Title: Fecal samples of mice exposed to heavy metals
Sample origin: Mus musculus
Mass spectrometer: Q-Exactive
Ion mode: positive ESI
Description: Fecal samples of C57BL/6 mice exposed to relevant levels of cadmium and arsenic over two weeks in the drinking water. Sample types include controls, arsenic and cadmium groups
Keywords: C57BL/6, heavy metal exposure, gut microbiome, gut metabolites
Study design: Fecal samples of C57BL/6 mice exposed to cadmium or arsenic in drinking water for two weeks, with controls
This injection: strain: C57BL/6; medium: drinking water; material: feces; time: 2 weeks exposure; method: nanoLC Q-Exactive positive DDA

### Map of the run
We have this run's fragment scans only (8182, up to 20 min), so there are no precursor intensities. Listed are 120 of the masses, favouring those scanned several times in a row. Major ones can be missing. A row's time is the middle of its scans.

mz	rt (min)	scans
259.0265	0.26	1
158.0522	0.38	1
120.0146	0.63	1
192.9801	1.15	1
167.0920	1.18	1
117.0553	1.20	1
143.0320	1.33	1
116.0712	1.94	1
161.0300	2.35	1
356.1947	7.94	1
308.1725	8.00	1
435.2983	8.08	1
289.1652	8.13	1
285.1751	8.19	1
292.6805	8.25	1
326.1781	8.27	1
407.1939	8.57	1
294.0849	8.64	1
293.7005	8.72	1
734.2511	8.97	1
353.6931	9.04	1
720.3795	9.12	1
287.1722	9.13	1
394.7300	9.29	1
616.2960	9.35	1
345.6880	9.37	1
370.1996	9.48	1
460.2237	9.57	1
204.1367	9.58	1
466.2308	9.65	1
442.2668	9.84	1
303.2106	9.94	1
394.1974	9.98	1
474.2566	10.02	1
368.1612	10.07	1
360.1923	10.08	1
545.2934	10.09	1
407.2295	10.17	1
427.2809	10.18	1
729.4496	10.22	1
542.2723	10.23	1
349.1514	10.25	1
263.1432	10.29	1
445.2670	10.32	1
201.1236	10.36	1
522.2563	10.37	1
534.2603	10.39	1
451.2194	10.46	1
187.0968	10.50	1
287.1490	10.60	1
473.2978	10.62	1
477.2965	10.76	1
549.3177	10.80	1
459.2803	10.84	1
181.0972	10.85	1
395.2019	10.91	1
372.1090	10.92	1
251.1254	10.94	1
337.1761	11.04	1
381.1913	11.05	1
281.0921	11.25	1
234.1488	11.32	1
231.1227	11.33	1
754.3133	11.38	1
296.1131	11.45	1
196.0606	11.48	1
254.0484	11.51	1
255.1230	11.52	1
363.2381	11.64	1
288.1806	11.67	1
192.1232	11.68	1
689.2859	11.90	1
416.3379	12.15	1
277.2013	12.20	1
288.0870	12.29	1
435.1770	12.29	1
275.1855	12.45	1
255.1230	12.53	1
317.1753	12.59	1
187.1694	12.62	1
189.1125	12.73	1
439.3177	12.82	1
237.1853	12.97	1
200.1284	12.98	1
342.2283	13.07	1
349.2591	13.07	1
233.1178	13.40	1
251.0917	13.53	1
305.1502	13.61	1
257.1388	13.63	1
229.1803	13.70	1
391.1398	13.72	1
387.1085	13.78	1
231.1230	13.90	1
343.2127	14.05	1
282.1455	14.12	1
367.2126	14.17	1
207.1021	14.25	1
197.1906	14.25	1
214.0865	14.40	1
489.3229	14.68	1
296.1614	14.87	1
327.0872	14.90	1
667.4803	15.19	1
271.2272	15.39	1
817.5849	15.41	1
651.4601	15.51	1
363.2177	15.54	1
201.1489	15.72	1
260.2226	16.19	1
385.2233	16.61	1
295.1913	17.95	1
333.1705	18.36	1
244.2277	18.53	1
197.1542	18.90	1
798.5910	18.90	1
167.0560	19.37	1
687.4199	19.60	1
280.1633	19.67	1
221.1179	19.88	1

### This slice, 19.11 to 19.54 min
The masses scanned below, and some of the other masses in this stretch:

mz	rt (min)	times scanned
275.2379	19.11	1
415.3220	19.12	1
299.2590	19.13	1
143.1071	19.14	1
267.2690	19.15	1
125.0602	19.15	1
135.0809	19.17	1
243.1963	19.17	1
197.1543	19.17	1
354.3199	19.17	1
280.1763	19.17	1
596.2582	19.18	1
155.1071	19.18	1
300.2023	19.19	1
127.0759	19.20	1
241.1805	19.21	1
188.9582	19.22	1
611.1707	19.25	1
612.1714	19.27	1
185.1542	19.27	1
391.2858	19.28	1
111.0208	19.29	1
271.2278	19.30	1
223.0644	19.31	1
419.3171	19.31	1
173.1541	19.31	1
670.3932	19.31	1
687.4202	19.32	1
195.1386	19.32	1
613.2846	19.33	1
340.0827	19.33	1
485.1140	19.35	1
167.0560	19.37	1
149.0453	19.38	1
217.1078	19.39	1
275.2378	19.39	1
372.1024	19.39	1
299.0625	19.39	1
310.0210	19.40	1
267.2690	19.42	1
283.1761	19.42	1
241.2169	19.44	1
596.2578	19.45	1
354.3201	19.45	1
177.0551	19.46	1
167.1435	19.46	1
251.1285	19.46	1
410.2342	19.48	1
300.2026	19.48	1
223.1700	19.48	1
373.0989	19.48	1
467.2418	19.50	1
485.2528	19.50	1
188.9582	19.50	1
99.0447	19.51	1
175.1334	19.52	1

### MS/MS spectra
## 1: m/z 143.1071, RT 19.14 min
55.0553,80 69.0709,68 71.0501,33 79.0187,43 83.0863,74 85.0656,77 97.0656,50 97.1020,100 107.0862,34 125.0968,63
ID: C8H15O2+; most likely C8H14O2 as [M+H]+. No structure assigned. Confidence 0.82.
Peaks: m/z 125.0968 C8H13O+; m/z 107.0862 C8H11+; m/z 97.1020 C7H13+; m/z 97.0656 C6H9O+; m/z 85.0656 C5H9O+; m/z 83.0863 C6H11+; m/z 71.0501 C4H7O+; m/z 69.0709 C5H9+; m/z 55.0553 C4H7+

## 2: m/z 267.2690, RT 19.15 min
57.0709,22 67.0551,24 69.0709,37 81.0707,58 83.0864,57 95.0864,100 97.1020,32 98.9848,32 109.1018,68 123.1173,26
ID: Tentatively the lipid FOH 18:2 (C18H34O, [M+H]+). Confidence 0.52.
Peaks: m/z 123.1173 C9H15+; m/z 109.1018 C8H13+; m/z 97.1020 C7H13+; m/z 95.0864 C7H11+; m/z 83.0864 C6H11+; m/z 81.0707 C6H9+; m/z 69.0709 C5H9+; m/z 67.0551 C5H7+; m/z 57.0709 C4H9+

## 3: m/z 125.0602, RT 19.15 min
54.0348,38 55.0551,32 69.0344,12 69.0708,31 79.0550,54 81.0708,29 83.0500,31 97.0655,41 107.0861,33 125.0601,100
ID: Ion formula C7H9O2+; adduct and structure open. Confidence 1.00.
Peaks: m/z 125.0601 precursor; m/z 97.0655 C6H9O+; m/z 83.0500 C5H7O+; m/z 81.0708 C6H9+; m/z 79.0550 C6H7+; m/z 69.0708 C5H9+; m/z 69.0344 C4H5O+; m/z 55.0551 C4H7+

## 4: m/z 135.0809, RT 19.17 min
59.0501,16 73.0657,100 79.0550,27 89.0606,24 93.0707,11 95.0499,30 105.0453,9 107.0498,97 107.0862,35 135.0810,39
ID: Ion formula C9H11O+; adduct and structure open. Confidence 1.00.
Peaks: m/z 135.0810 precursor; m/z 107.0862 C8H11+; m/z 107.0498 C7H7O+; m/z 95.0499 C6H7O+; m/z 93.0707 C7H9+; m/z 79.0550 C6H7+; m/z 59.0501 C3H7O+

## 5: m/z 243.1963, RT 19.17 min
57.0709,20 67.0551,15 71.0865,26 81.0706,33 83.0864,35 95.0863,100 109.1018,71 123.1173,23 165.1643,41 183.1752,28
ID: Ion formula C14H27O3+; adduct and structure open. Confidence 1.00.
Ranked candidates for C14H26O3 [M+H]+: [(Z)-12-hydroxydodec-9-enyl] acetate, CC(=O)OCCCCCCCCC=CCCO 0.15; something else 0.85
Peaks: m/z 183.1752 C12H23O+; m/z 165.1643 C12H21+; m/z 123.1173 C9H15+; m/z 109.1018 C8H13+; m/z 95.0863 C7H11+; m/z 83.0864 C6H11+; m/z 81.0706 C6H9+; m/z 71.0865 C5H11+; m/z 67.0551 C5H7+; m/z 57.0709 C4H9+

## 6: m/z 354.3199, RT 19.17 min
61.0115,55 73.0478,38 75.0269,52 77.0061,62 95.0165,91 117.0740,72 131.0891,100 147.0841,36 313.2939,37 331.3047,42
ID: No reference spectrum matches. No formula scored well.

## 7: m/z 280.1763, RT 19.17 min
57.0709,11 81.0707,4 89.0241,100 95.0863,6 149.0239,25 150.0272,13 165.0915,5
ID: Ion formula C12H26NO6+; adduct and structure open. Confidence 0.95.
Peaks: m/z 165.0915 C10H13O2+; m/z 95.0863 C7H11+; m/z 89.0241 C3H5O3+; m/z 81.0707 C6H9+; m/z 57.0709 C4H9+

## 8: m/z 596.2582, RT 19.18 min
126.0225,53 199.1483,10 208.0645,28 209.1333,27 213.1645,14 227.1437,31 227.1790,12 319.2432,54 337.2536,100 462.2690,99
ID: Tentatively 3-Sulfocholyltaurine, CC(CCC(=O)NCCS(=O)(=O)O)C1CCC2C3C(O)CC4CC(OS(=O)(=O)O)CCC4(C)C3CC(O)C12C or a related isomer (C26H45NO10S2, [M+H]+). Confidence 0.52. Class: Steroids and steroid derivatives.
Ranked candidates for C26H45NO10S2 [M+H]+: 3-Sulfocholyltaurine, CC(CCC(=O)NCCS(=O)(=O)O)C1CCC2C3C(O)CC4CC(OS(=O)(=O)O)CCC4(C)C3CC(O)C12C 0.40; CC(CCC(=O)NCCS(=O)(=O)O)C1CCC2C3C(OS(=O)(=O)O)CC4CC(O)CCC4(C)C3CC(O)C12C 0.13; CC(CCC(=O)NCCS(=O)(=O)O)C1CCC2C3C(OS(=O)(=O)O)C(O)C4CC(O)CCC4(C)C3CCC12C 0.06; something else 0.41
Peaks: m/z 337.2536 C24H33O+; m/z 319.2432 C24H31+; m/z 227.1437 C16H19O+; m/z 213.1645 C16H21+; m/z 209.1333 C16H17+; m/z 208.0645 C7H14NO4S+; m/z 199.1483 C15H19+; m/z 126.0225 C2H8NO3S+

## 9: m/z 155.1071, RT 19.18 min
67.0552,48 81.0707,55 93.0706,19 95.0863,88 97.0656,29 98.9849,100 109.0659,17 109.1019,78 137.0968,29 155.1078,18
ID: C9H15O2+; most likely C9H14O2 as [M+H]+. No structure assigned. Confidence 0.85.
Peaks: m/z 155.1078 precursor; m/z 137.0968 C9H13O+; m/z 109.1019 C8H13+; m/z 109.0659 C7H9O+; m/z 97.0656 C6H9O+; m/z 95.0863 C7H11+; m/z 93.0706 C7H9+; m/z 81.0707 C6H9+; m/z 67.0552 C5H7+

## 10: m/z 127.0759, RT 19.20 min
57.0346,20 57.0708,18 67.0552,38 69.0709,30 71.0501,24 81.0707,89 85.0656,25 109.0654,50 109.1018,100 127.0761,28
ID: C7H11O2+; most likely C7H10O2 as [M+H]+. No structure assigned. Confidence 0.88.
Peaks: m/z 127.0761 precursor; m/z 109.0654 C7H9O+; m/z 85.0656 C5H9O+; m/z 81.0707 C6H9+; m/z 71.0501 C4H7O+; m/z 69.0709 C5H9+; m/z 67.0552 C5H7+; m/z 57.0708 C4H9+; m/z 57.0346 C3H5O+

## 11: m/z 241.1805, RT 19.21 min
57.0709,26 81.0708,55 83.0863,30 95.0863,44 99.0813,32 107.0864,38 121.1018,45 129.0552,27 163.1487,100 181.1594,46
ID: Level 3: related to the [M+H-H2O]+ ion of 12-Hydroxy lauric acid, O=C(O)CCCCCCCCCCCO, with +C2H2O (+42.0106 Da). Ion formula C14H25O3+. Probably an acetyl group added; the site is not known. Treat the relationship as a lead only.
Peaks: m/z 181.1594 C12H21O+; m/z 163.1487 C12H19+; m/z 121.1018 C9H13+; m/z 107.0864 C8H11+; m/z 99.0813 C6H11O+; m/z 95.0863 C7H11+; m/z 83.0863 C6H11+; m/z 81.0708 C6H9+; m/z 57.0709 C4H9+

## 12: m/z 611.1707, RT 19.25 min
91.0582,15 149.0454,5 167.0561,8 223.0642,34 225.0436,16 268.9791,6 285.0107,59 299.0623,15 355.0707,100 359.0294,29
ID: Likely siloxane background ion. Confidence 0.95.

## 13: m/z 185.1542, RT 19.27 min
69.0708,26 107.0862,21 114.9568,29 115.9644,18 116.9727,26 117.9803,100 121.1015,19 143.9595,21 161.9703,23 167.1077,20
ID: C11H21O2+; most likely C11H20O2 as [M+H]+. No structure assigned. Some main peaks are unassigned, so the spectrum may be mixed.

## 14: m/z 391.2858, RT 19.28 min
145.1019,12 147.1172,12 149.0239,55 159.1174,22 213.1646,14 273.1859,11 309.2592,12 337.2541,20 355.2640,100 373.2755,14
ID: [M+H]+ of C24H38O4; probably 12-Ketolithocholic acid, CC(CCC(=O)O)C1CCC2C3CCC4CC(O)CCC4(C)C3CC(=O)C12C or a near isomer. Confidence 0.74. Class: Steroids and steroid derivatives.
Ranked candidates for C24H38O4 [M+H]+: 12-Ketolithocholic acid, CC(CCC(=O)O)C1CCC2C3CCC4CC(O)CCC4(C)C3CC(=O)C12C 0.28; 3beta-Hydroxy-11-oxo-5beta-cholan-24-oic Acid, CC(CCC(=O)O)C1CCC2C3CCC4CC(O)CCC4(C)C3C(=O)CC12C 0.12; 3alpha,7beta-Dihydroxy-5beta-chol-22-en-24-oic Acid, CC(C=CC(=O)O)C1CCC2C3C(O)CC4CC(O)CCC4(C)C3CCC12C 0.06; 7beta-Hydroxy-12-oxo-5beta-cholan-24-oic Acid, CC(CCC(=O)O)C1CCC2C3C(O)CC4CCCCC4(C)C3CC(=O)C12C 0.05; something else 0.49
Peaks: m/z 373.2755 C24H37O3+; m/z 355.2640 C24H35O2+; m/z 337.2541 C24H33O+; m/z 309.2592 C23H33+; m/z 273.1859 C18H25O2+; m/z 213.1646 C16H21+; m/z 159.1174 C12H15+; m/z 149.0239 C8H5O3+; m/z 147.1172 C11H15+; m/z 145.1019 C11H13+

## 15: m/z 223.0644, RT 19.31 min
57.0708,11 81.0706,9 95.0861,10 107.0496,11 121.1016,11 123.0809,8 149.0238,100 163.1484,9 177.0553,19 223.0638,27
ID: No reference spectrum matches. No formula scored well. Fragments with one fitting formula: 107.0496 C7H7O+, 95.0861 C7H11+, 81.0706 C6H9+, 57.0708 C4H9+.

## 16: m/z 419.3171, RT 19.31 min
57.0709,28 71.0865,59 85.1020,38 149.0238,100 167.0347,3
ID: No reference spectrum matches. Tentative formulas, best first: C26H43O4+ 0.90. If right, neutral C26H42O4, [M+H]+. Under C26H43O4+: peaks explained: 149.0238 C8H5O3+, 85.1020 C6H13+, 71.0865 C5H11+, 57.0709 C4H9+.

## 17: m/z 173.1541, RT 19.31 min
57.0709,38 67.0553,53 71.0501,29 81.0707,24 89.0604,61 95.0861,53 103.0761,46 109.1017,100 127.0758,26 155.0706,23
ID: C10H21O2+; most likely C10H20O2 as [M+H]+. No structure assigned. Confidence 0.98.
Peaks: m/z 109.1017 C8H13+; m/z 103.0761 C5H11O2+; m/z 95.0861 C7H11+; m/z 81.0707 C6H9+; m/z 71.0501 C4H7O+; m/z 67.0553 C5H7+; m/z 57.0709 C4H9+

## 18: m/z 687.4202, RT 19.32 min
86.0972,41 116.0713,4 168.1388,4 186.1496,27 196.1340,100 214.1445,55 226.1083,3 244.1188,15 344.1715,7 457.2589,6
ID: C33H59N4O11+; most likely C33H55N3O11 as [M+NH4]+. No structure assigned. Confidence 0.94. Class: Peptidomimetics.
Ranked candidates for C33H55N3O11 [M+NH4]+: CC(C)C1OC(=O)C(C(C)C)N(C)C(=O)C(C(C)C)OC(=O)C(C(C)C(=O)O)N(C)C(=O)C(C(C)C)OC(=O)C(C(C)C)N(C)C1=O (in silico) 0.20; CC(C)C1OC(=O)C(C(C)C)N(C)C(=O)C(C(C)C)OC(=O)C(C(C)C)N(C)C(=O)C(C(C)C(=O)O)OC(=O)C(C(C)C)N(C)C1=O (in silico) 0.03; something else 0.77
Peaks: m/z 457.2589 C22H37N2O8+; m/z 344.1715 C16H26NO7+; m/z 244.1188 C11H18NO5+; m/z 214.1445 C11H20NO3+; m/z 196.1340 C11H18NO2+; m/z 186.1496 C10H20NO2+; m/z 86.0972 C5H12N+

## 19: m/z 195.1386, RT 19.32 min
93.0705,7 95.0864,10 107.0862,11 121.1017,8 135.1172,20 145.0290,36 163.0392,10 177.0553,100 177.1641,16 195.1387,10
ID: C12H19O2+; most likely C12H18O2 as [M+H]+. No structure assigned. Some main peaks are unassigned, so the spectrum may be mixed.

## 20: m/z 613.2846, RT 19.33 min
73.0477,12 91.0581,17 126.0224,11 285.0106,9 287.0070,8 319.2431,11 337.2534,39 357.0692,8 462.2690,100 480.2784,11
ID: Tentatively 3-Sulfocholyltaurine, CC(CCC(=O)NCCS(=O)(=O)O)C1CCC2C3C(O)CC4CC(OS(=O)(=O)O)CCC4(C)C3CC(O)C12C or a related isomer (C26H45NO10S2, [M+NH4]+). Confidence 0.52. Class: Steroids and steroid derivatives.
Ranked candidates for C26H45NO10S2 [M+NH4]+: 3-Sulfocholyltaurine, CC(CCC(=O)NCCS(=O)(=O)O)C1CCC2C3C(O)CC4CC(OS(=O)(=O)O)CCC4(C)C3CC(O)C12C 0.12; something else 0.88
Peaks: m/z 357.0692 C12H21O8S2+; m/z 285.0106 C8H13O7S2+; m/z 126.0224 C2H8NO3S+; m/z 91.0581 C4H11S+

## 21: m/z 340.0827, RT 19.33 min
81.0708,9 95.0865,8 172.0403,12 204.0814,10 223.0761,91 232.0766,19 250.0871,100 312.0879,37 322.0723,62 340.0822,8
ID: C18H14NO6+; most likely C18H13NO6 as [M+H]+. No structure assigned. Confidence 0.86.
Ranked candidates for C18H13NO6 [M+H]+: O=C(O)c1ccc2c(c1)C(=O)N(C(Cc1ccccc1)C(=O)O)C2=O 0.19; 3,4-bis(4-hydroxyphenyl)-1H-pyrrole-2,5-dicarboxylic acid, O=C(O)c1[nH]c(C(=O)O)c(-c2ccc(O)cc2)c1-c1ccc(O)cc1 0.10; something else 0.71
Peaks: m/z 340.0822 precursor; m/z 322.0723 C18H12NO5+; m/z 312.0879 C17H14NO5+; m/z 250.0871 C16H12NO2+; m/z 232.0766 C16H10NO+; m/z 223.0761 C15H11O2+; m/z 204.0814 C15H10N+; m/z 172.0403 C10H6NO2+

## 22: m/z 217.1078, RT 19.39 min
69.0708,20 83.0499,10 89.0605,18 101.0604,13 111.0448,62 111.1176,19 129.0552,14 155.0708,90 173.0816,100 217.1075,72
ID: [M+H]+ of C10H16O5; best candidate, uncertain: Lactone G (AA-DEG), O=C1CCCCC(=O)OCCOCCO1. Confidence 0.61.
Ranked candidates for C10H16O5 [M+H]+: Lactone G (AA-DEG), O=C1CCCCC(=O)OCCOCCO1 0.61; something else 0.39
Peaks: m/z 217.1075 precursor; m/z 173.0816 C8H13O4+; m/z 155.0708 C8H11O3+; m/z 129.0552 C6H9O3+; m/z 111.1176 C8H15+; m/z 111.0448 C6H7O2+; m/z 101.0604 C5H9O2+; m/z 89.0605 C4H9O2+; m/z 83.0499 C5H7O+; m/z 69.0708 C5H9+

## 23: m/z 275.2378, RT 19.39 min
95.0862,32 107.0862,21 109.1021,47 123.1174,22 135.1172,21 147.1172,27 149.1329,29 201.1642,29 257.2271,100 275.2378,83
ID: Ion formula C19H31O+; adduct and structure open. Confidence 1.00.
Peaks: m/z 275.2378 precursor; m/z 257.2271 C19H29+; m/z 201.1642 C15H21+; m/z 149.1329 C11H17+; m/z 147.1172 C11H15+; m/z 135.1172 C10H15+; m/z 123.1174 C9H15+; m/z 109.1021 C8H13+; m/z 107.0862 C8H11+; m/z 95.0862 C7H11+

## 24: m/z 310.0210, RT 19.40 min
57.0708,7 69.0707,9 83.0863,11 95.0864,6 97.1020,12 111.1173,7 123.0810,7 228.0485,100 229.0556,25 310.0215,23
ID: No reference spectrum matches. Tentative formulas, best first: C7H13NNaO9S+ 0.10. Fragments with one fitting formula: 97.1020 C7H13+, 95.0864 C7H11+, 83.0863 C6H11+, 69.0707 C5H9+, 57.0708 C4H9+.

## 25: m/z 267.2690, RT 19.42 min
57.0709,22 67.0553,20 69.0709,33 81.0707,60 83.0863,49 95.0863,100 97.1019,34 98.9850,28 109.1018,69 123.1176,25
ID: Tentatively the lipid FOH 18:2 (C18H34O, [M+H]+). Confidence 0.53.
Peaks: m/z 123.1176 C9H15+; m/z 109.1018 C8H13+; m/z 97.1019 C7H13+; m/z 95.0863 C7H11+; m/z 83.0863 C6H11+; m/z 81.0707 C6H9+; m/z 69.0709 C5H9+; m/z 67.0553 C5H7+; m/z 57.0709 C4H9+

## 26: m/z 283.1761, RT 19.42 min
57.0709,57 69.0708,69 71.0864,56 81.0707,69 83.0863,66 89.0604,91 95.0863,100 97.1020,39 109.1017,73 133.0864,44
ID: C12H27O7+; most likely C12H26O7 as [M+H]+. No structure assigned. Confidence 0.76.
Ranked candidates for C12H26O7 [M+H]+: Hexaethylene glycol, OCCOCCOCCOCCOCCOCCO 0.29; something else 0.71
Peaks: m/z 133.0864 C6H13O3+; m/z 109.1017 C8H13+; m/z 97.1020 C7H13+; m/z 95.0863 C7H11+; m/z 89.0604 C4H9O2+; m/z 83.0863 C6H11+; m/z 81.0707 C6H9+; m/z 71.0864 C5H11+; m/z 69.0708 C5H9+; m/z 57.0709 C4H9+

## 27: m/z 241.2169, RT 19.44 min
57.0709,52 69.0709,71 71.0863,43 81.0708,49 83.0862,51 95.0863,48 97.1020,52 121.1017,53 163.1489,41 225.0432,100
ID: Ion formula C15H29O2+; adduct and structure open. Confidence 1.00.
Peaks: m/z 163.1489 C12H19+; m/z 121.1017 C9H13+; m/z 97.1020 C7H13+; m/z 95.0863 C7H11+; m/z 83.0862 C6H11+; m/z 81.0708 C6H9+; m/z 71.0863 C5H11+; m/z 69.0709 C5H9+; m/z 57.0709 C4H9+

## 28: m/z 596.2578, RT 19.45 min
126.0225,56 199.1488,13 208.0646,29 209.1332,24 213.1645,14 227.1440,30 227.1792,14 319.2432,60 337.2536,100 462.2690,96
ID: Tentatively 3-Sulfocholyltaurine, CC(CCC(=O)NCCS(=O)(=O)O)C1CCC2C3C(O)CC4CC(OS(=O)(=O)O)CCC4(C)C3CC(O)C12C or a related isomer (C26H45NO10S2, [M+H]+). Confidence 0.52. Class: Steroids and steroid derivatives.
Ranked candidates for C26H45NO10S2 [M+H]+: 3-Sulfocholyltaurine, CC(CCC(=O)NCCS(=O)(=O)O)C1CCC2C3C(O)CC4CC(OS(=O)(=O)O)CCC4(C)C3CC(O)C12C 0.40; CC(CCC(=O)NCCS(=O)(=O)O)C1CCC2C3C(OS(=O)(=O)O)CC4CC(O)CCC4(C)C3CC(O)C12C 0.13; CC(CCC(=O)NCCS(=O)(=O)O)C1CCC2C3C(OS(=O)(=O)O)C(O)C4CC(O)CCC4(C)C3CCC12C 0.06; something else 0.41
Peaks: m/z 337.2536 C24H33O+; m/z 319.2432 C24H31+; m/z 227.1440 C16H19O+; m/z 213.1645 C16H21+; m/z 209.1332 C16H17+; m/z 208.0646 C7H14NO4S+; m/z 199.1488 C15H19+; m/z 126.0225 C2H8NO3S+

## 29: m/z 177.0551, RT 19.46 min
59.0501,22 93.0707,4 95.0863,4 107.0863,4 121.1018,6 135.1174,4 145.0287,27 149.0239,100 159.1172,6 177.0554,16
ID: Best ion formula, uncertain: C10H9O3+. Confidence 0.87.
Peaks: m/z 177.0554 precursor; m/z 149.0239 C8H5O3+; m/z 145.0287 C9H5O2+

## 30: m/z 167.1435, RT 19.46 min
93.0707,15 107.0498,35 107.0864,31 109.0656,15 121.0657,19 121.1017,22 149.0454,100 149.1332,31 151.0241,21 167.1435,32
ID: Ion formula C11H19O+; adduct and structure open.

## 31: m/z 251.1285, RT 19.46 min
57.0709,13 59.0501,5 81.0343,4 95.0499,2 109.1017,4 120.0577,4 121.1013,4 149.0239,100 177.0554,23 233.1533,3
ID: C14H19O4+; most likely C14H18O4 as [M+H]+. No structure assigned. Confidence 0.96. Class: Benzene and substituted derivatives.
Peaks: m/z 177.0554 C10H9O3+; m/z 149.0239 C8H5O3+; m/z 59.0501 C3H7O+; m/z 57.0709 C4H9+

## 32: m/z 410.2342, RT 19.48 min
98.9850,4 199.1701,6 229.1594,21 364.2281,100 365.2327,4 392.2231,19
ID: C25H32NO4+; most likely C25H31NO4 as [M+H]+. No structure assigned. Confidence 0.91.
Peaks: m/z 392.2231 C25H30NO3+; m/z 364.2281 C24H30NO2+; m/z 229.1594 C16H21O+; m/z 199.1701 C12H23O2+

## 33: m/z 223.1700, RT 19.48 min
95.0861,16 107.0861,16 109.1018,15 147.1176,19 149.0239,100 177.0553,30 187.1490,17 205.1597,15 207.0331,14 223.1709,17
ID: Ion formula C14H23O2+; adduct and structure open.

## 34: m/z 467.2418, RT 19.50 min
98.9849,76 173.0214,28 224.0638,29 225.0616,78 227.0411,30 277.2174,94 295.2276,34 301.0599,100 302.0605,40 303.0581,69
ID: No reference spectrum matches. No formula scored well.

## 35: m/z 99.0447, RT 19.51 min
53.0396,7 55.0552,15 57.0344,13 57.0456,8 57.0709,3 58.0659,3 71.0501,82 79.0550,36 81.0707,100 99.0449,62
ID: C5H7O2+; most likely C5H6O2 as [M+H]+. No structure assigned.

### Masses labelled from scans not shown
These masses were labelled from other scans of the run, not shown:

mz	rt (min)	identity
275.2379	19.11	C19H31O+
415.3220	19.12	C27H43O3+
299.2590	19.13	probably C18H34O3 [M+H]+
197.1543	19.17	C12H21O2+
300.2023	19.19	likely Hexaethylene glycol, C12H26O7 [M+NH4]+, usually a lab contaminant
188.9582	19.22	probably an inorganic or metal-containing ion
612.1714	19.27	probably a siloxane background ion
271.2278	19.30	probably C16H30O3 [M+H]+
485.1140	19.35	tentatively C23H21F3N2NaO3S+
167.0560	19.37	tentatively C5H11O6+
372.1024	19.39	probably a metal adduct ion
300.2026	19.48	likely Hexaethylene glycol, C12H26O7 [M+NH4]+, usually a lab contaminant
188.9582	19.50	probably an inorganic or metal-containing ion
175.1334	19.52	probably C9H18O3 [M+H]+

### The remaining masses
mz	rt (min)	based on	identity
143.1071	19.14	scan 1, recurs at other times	probably C8H14O2 [M+H]+ (perhaps background, or a peak's tail)
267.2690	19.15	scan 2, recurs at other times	tentatively FOH 18:2, C18H34O [M+H]+ (perhaps background, or a peak's tail)
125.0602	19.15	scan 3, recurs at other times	C7H9O2+ (perhaps background, or a peak's tail)
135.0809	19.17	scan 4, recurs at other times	C9H11O+ (perhaps background, or a peak's tail)
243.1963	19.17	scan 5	C14H27O3+
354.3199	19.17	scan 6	unknown
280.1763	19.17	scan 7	C12H26NO6+
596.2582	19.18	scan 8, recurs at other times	tentatively 3-Sulfocholyltaurine or an isomer, C26H45NO10S2 [M+H]+ (perhaps background, or a peak's tail)
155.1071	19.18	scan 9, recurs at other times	probably C9H14O2 [M+H]+ (perhaps background, or a peak's tail)
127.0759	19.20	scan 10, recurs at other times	probably C7H10O2 [M+H]+ (perhaps background, or a peak's tail)
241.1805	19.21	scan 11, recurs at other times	C14H25O3+ (perhaps background, or a peak's tail)
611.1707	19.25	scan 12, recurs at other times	probably a siloxane background ion (perhaps background, or a peak's tail)
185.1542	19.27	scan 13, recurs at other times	probably C11H20O2 [M+H]+ (the spectrum may be mixed) (perhaps background, or a peak's tail)
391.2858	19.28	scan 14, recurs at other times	likely 12-Ketolithocholic acid or an isomer, C24H38O4 [M+H]+ (perhaps background, or a peak's tail)
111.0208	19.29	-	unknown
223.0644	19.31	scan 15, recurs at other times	unknown (perhaps background, or a peak's tail)
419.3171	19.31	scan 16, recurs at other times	unknown (perhaps background, or a peak's tail)
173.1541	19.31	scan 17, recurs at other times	probably C10H20O2 [M+H]+ (perhaps background, or a peak's tail)
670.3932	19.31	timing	probably [M+H]+ of the molecule that gives 687.4202 (C33H55N3O11)
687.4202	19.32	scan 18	probably C33H55N3O11 [M+NH4]+
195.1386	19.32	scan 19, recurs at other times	probably C12H18O2 [M+H]+ (the spectrum may be mixed) (perhaps background, or a peak's tail)
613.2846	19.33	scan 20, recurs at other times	tentatively 3-Sulfocholyltaurine or an isomer, C26H45NO10S2 [M+NH4]+ (perhaps background, or a peak's tail)
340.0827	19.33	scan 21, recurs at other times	probably C18H13NO6 [M+H]+ (perhaps background, or a peak's tail)
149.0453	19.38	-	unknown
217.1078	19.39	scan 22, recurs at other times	tentatively Lactone G (AA-DEG), C10H16O5 [M+H]+, usually a lab contaminant (perhaps background, or a peak's tail)
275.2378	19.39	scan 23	C19H31O+
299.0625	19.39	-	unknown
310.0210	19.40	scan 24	unknown
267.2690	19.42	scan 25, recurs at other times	tentatively FOH 18:2, C18H34O [M+H]+ (perhaps background, or a peak's tail)
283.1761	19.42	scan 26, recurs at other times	probably C12H26O7 [M+H]+ (perhaps background, or a peak's tail)
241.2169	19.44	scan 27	C15H29O2+
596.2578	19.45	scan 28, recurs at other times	tentatively 3-Sulfocholyltaurine or an isomer, C26H45NO10S2 [M+H]+ (perhaps background, or a peak's tail)
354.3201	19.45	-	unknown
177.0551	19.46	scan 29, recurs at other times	tentatively C10H9O3+ (perhaps background, or a peak's tail)
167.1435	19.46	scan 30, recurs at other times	probably C11H19O+ (perhaps background, or a peak's tail)
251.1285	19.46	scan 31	probably C14H18O4 [M+H]+
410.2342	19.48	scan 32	probably C25H31NO4 [M+H]+
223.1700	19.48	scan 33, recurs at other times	probably C14H23O2+ (perhaps background, or a peak's tail)
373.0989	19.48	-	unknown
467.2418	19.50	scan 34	unknown
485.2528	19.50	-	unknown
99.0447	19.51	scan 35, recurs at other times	probably C5H6O2 [M+H]+ (perhaps background, or a peak's tail)

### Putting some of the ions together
- At 19.32 min, 2 masses probably come from one molecule, C33H55N3O11: 687.4202 [M+NH4]+ and 670.3932 [M+H]+.